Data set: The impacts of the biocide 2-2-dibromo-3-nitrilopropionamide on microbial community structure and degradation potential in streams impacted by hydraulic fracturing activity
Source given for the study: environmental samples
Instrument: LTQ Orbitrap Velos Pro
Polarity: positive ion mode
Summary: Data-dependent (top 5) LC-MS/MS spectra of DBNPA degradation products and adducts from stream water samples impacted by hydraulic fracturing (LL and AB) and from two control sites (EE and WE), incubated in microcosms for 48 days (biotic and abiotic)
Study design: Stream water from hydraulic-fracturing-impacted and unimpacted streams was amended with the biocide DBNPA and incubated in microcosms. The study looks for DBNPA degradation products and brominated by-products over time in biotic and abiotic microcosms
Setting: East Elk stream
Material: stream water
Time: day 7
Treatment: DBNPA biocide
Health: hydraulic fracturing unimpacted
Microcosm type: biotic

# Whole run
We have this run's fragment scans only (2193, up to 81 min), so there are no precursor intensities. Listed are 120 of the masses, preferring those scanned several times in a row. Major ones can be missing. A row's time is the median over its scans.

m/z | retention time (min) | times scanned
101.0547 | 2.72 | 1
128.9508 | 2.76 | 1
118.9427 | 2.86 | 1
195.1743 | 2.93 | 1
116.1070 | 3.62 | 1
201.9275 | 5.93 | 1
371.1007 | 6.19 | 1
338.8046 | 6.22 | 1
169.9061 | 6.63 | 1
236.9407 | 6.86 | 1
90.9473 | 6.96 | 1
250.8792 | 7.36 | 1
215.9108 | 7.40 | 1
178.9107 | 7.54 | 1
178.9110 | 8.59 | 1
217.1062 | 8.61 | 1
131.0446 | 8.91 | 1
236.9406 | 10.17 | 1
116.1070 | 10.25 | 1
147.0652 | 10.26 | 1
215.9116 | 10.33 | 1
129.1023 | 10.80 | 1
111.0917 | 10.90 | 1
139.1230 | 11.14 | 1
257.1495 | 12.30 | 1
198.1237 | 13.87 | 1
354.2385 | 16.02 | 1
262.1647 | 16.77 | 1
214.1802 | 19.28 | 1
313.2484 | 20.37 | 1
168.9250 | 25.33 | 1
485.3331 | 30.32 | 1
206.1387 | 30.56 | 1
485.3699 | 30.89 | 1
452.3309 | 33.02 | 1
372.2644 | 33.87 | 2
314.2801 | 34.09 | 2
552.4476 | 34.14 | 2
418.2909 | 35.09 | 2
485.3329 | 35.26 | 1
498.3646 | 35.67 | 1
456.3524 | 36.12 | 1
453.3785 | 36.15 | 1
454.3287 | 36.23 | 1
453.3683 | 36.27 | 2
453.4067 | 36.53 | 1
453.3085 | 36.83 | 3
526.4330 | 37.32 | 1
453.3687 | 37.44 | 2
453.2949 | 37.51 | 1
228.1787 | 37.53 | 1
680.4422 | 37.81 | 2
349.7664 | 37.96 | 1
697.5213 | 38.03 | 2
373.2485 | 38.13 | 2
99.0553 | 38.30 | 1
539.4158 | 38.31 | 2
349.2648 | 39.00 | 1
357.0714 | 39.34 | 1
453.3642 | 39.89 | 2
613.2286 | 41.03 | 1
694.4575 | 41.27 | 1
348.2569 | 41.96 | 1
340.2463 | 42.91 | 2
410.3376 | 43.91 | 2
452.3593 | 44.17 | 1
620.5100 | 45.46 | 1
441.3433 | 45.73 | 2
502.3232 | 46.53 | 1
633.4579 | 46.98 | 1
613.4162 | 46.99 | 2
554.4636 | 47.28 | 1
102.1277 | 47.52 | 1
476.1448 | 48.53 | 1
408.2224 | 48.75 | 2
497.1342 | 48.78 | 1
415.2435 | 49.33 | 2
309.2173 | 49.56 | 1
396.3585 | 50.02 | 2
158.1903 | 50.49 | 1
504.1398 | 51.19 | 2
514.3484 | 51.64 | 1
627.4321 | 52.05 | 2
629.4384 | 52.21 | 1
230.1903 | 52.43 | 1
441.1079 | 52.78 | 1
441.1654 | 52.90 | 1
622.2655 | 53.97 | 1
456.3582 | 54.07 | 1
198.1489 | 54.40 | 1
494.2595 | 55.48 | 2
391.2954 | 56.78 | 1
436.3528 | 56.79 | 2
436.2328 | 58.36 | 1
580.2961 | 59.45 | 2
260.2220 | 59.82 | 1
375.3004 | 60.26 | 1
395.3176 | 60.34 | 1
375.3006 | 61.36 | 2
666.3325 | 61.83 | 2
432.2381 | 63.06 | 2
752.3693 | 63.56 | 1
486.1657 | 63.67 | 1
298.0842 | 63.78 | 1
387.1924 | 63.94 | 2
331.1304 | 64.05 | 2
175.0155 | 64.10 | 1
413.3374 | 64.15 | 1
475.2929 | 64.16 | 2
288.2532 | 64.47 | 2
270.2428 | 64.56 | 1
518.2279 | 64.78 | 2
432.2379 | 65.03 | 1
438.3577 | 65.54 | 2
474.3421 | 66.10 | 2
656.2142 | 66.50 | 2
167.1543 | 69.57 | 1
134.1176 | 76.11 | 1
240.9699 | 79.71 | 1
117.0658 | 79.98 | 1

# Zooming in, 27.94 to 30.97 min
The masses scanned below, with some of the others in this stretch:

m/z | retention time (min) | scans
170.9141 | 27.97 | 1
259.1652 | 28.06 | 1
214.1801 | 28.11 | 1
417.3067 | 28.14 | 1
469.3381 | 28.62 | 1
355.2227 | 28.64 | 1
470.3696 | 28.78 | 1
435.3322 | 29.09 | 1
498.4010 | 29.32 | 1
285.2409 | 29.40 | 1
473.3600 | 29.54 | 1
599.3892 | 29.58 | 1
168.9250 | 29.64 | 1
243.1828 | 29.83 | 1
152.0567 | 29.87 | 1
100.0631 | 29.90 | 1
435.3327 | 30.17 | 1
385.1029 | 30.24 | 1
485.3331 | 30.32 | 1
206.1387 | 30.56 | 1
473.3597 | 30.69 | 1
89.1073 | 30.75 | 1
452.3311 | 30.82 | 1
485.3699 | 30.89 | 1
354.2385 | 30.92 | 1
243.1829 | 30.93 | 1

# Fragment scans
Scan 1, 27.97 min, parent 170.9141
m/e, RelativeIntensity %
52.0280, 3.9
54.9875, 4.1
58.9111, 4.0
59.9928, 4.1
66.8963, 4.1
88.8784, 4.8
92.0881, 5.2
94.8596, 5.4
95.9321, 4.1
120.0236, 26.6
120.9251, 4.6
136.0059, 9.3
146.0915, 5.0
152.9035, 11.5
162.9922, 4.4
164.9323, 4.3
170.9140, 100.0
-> Neutral losses: H2O to 152.9035.

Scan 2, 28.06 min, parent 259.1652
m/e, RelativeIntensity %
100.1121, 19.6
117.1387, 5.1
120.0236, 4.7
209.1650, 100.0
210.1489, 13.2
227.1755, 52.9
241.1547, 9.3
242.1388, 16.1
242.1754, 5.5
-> Likely formula C12H22N2O4 ([M+H]+, ion C12H23N2O4+).

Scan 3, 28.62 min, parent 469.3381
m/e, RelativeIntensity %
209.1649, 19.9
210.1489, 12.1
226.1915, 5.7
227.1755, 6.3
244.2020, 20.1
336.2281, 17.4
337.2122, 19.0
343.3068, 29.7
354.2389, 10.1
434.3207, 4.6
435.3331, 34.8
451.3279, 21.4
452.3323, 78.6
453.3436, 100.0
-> Likely formula C24H44N4O5 ([M+H]+, ion C24H45N4O5+).

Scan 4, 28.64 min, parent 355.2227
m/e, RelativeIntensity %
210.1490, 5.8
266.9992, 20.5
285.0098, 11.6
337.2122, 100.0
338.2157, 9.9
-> Neutral losses: H2O to 337.2122. Candidate ion formulas, none certain: C18H31N2O5+ 0.83. The first would be C18H30N2O5 as [M+H]+. Under C18H31N2O5+: assigned product ions: 337.2122 C18H29N2O4+, 210.1490 C12H20NO2+.

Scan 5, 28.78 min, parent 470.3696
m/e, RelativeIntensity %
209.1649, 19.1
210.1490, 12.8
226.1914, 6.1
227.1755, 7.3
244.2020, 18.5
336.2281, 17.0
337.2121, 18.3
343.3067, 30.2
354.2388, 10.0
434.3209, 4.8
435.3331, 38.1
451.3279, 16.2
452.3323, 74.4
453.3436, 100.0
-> Best ion formula, uncertain: C24H48N5O4+.
Peak assignments: 209.1649 C12H21N2O+ | 210.1490 C12H20NO2+ | 226.1914 C12H24N3O+ | 227.1755 C12H23N2O2+ | 244.2020 C12H26N3O2+ | 336.2281 C20H32O4+• | 343.3067 C18H39N4O2+ | 354.2388 C18H32N3O4+ | 435.3331 C24H43N4O3+ | 453.3436 C24H45N4O4+
Candidates, with the chance of each: O=C1CCCCC(=O)NCCCCCCNC(=O)CCCCC(=O)NCCCCCCN1 as [M+NH4]+, p=7% | NCCCCCCNC(=O)CCCCC(=O)NCCCCCCNC(=O)CCCCC(N)=O as [M+H]+ (in silico), p=6% | other, p=87%

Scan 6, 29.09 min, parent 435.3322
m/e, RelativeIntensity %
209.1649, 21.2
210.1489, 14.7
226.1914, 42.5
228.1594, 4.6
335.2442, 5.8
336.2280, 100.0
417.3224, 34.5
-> Best ion formula, uncertain: C24H43N4O3+. This ion alone may not settle the call.
Peak assignments: 209.1649 C12H21N2O+ | 210.1489 C12H20NO2+ | 226.1914 C12H24N3O+ | 228.1594 C12H22NO3+ | 335.2442 C18H31N4O2+ | 336.2280 C18H30N3O3+ | 417.3224 C24H41N4O2+

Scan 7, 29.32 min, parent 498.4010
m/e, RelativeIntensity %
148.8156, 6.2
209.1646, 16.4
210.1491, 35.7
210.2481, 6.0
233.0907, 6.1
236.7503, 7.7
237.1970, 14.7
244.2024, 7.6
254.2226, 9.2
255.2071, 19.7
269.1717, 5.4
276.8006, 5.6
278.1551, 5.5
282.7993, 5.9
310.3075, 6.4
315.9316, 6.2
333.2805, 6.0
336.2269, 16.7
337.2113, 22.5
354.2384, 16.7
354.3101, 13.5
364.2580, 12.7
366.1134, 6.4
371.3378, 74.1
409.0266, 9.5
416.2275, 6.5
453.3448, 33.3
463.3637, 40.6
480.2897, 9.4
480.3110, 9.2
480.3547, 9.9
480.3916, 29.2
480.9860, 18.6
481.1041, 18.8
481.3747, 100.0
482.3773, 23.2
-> Likely formula C26H51N5O4 ([M+H]+, ion C26H52N5O4+).
Peak assignments: 209.1646 C12H21N2O+ | 210.1491 C12H20NO2+ | 237.1970 C14H25N2O+ | 244.2024 C12H26N3O2+ | 254.2226 C14H28N3O+ | 255.2071 C14H27N2O2+ | 333.2805 C22H37O2+ | 354.2384 C18H32N3O4+ | 354.3101 C20H40N3O2+ | 371.3378 C20H43N4O2+ | 453.3448 C24H45N4O4+ | 463.3637 C26H47N4O3+ | 480.3916 C26H50N5O3+ | 481.3747 C26H49N4O4+

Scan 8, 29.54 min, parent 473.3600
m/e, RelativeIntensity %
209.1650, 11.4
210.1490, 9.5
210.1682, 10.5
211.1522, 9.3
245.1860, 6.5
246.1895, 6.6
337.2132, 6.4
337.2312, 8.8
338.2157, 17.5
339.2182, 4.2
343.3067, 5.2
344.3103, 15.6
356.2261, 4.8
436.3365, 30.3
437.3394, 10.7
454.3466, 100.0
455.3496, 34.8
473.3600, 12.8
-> Ion formula C24H47N4O5+; adduct and structure open. The selected precursor is its M+2 isotope peak.

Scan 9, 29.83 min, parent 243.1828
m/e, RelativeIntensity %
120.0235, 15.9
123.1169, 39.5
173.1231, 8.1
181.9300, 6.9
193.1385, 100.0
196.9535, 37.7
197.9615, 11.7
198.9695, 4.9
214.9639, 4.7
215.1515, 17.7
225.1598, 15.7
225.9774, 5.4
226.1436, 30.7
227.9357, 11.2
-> Neutral losses: C2H4 to 215.1515. Small ions: 123.1169 C9H15+.

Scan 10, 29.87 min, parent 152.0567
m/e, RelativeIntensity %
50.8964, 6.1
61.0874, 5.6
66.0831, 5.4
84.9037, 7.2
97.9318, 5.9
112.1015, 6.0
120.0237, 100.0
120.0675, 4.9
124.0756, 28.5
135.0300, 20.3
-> Ion formula C5H6N5O+; adduct and structure open. Much of the strong signal is not assigned to this ion.

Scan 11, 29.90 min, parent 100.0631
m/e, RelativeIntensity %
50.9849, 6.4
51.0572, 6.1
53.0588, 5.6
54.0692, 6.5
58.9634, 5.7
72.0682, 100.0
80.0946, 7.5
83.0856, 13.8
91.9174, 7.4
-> Neutral losses: CO to 72.0682.

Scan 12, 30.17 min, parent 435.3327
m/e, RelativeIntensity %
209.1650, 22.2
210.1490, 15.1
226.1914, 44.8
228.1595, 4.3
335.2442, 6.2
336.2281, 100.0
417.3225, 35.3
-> Best ion formula, uncertain: C24H43N4O3+. This ion alone may not settle the call.
Peak assignments: 209.1650 C12H21N2O+ | 210.1490 C12H20NO2+ | 226.1914 C12H24N3O+ | 228.1595 C12H22NO3+ | 335.2442 C18H31N4O2+ | 336.2281 C18H30N3O3+ | 417.3225 C24H41N4O2+

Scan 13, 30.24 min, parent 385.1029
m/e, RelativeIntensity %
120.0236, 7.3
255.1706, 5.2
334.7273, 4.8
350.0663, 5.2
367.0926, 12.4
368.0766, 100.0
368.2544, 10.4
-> Best ion formula, uncertain: C19H17N2O7+.
Peak assignments: 350.0663 C19H12NO6+ | 367.0926 C19H15N2O6+ | 368.0766 C19H14NO7+
Candidates for C19H16N2O7 [M+H]+, with the chance of each: NC(=O)C1=C(O)C2(O)C(=O)c3c(cc4cccc(O)c4c3O)CC2C(N)C1=O, p=39% | other, p=61%

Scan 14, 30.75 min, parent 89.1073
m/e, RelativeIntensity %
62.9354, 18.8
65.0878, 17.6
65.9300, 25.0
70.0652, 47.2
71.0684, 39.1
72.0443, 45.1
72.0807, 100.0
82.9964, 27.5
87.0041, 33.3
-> Best ion formula, uncertain: C4H13N2+. Much of the strong signal is not assigned to this ion.

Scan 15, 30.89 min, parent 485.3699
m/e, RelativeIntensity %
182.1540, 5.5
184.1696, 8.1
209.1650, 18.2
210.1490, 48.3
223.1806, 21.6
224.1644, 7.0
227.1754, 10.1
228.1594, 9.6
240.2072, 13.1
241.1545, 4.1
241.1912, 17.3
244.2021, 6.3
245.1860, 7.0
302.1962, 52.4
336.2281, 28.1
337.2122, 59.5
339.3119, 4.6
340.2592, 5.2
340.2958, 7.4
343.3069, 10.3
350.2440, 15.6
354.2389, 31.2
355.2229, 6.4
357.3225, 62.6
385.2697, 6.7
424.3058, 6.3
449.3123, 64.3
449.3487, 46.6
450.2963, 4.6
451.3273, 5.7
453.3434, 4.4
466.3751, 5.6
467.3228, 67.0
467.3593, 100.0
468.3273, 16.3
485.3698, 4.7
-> Neutral losses: H2O to 467.3593, 2 H2O to 449.3487.

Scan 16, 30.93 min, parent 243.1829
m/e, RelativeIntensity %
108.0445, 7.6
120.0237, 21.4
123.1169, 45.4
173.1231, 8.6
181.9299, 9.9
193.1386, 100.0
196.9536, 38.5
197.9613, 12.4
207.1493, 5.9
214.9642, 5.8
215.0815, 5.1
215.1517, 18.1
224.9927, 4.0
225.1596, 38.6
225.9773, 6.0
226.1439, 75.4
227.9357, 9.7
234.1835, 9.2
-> Neutral losses: C2H4 to 215.1517. Small ions: 123.1169 C9H15+.

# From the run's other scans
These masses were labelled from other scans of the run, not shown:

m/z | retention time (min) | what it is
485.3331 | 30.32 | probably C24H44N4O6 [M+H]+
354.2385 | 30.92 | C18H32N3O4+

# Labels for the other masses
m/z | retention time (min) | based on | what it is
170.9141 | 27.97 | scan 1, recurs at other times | unknown (perhaps background, or a peak's tail)
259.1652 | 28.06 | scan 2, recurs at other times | probably C12H22N2O4 [M+H]+ (perhaps background, or a peak's tail)
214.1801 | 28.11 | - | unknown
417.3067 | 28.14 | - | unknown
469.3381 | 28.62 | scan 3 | probably C24H44N4O5 [M+H]+
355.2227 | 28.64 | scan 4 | unknown
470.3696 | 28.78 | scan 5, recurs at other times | tentatively C24H48N5O4+ (perhaps background, or a peak's tail)
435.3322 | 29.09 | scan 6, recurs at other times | tentatively C24H43N4O3+ (perhaps background, or a peak's tail)
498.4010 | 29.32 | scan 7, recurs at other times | probably C26H51N5O4 [M+H]+ (perhaps background, or a peak's tail)
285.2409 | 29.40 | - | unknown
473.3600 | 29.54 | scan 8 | perhaps an isotope peak of C24H47N4O5+
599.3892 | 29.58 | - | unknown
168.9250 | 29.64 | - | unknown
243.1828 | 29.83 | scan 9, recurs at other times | unknown (perhaps background, or a peak's tail)
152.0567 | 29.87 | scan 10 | probably C5H6N5O+ (the spectrum may be mixed)
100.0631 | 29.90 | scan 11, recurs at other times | unknown (perhaps background, or a peak's tail)
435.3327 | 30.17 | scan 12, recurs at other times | tentatively C24H43N4O3+ (perhaps background, or a peak's tail)
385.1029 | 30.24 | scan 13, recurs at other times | tentatively C19H17N2O7+ (perhaps background, or a peak's tail)
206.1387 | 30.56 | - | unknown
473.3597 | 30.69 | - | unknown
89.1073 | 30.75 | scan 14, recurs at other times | tentatively C4H13N2+ (the spectrum may be mixed) (perhaps background, or a peak's tail)
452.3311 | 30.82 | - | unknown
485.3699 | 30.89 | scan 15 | unknown
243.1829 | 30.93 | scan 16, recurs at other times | unknown (perhaps background, or a peak's tail)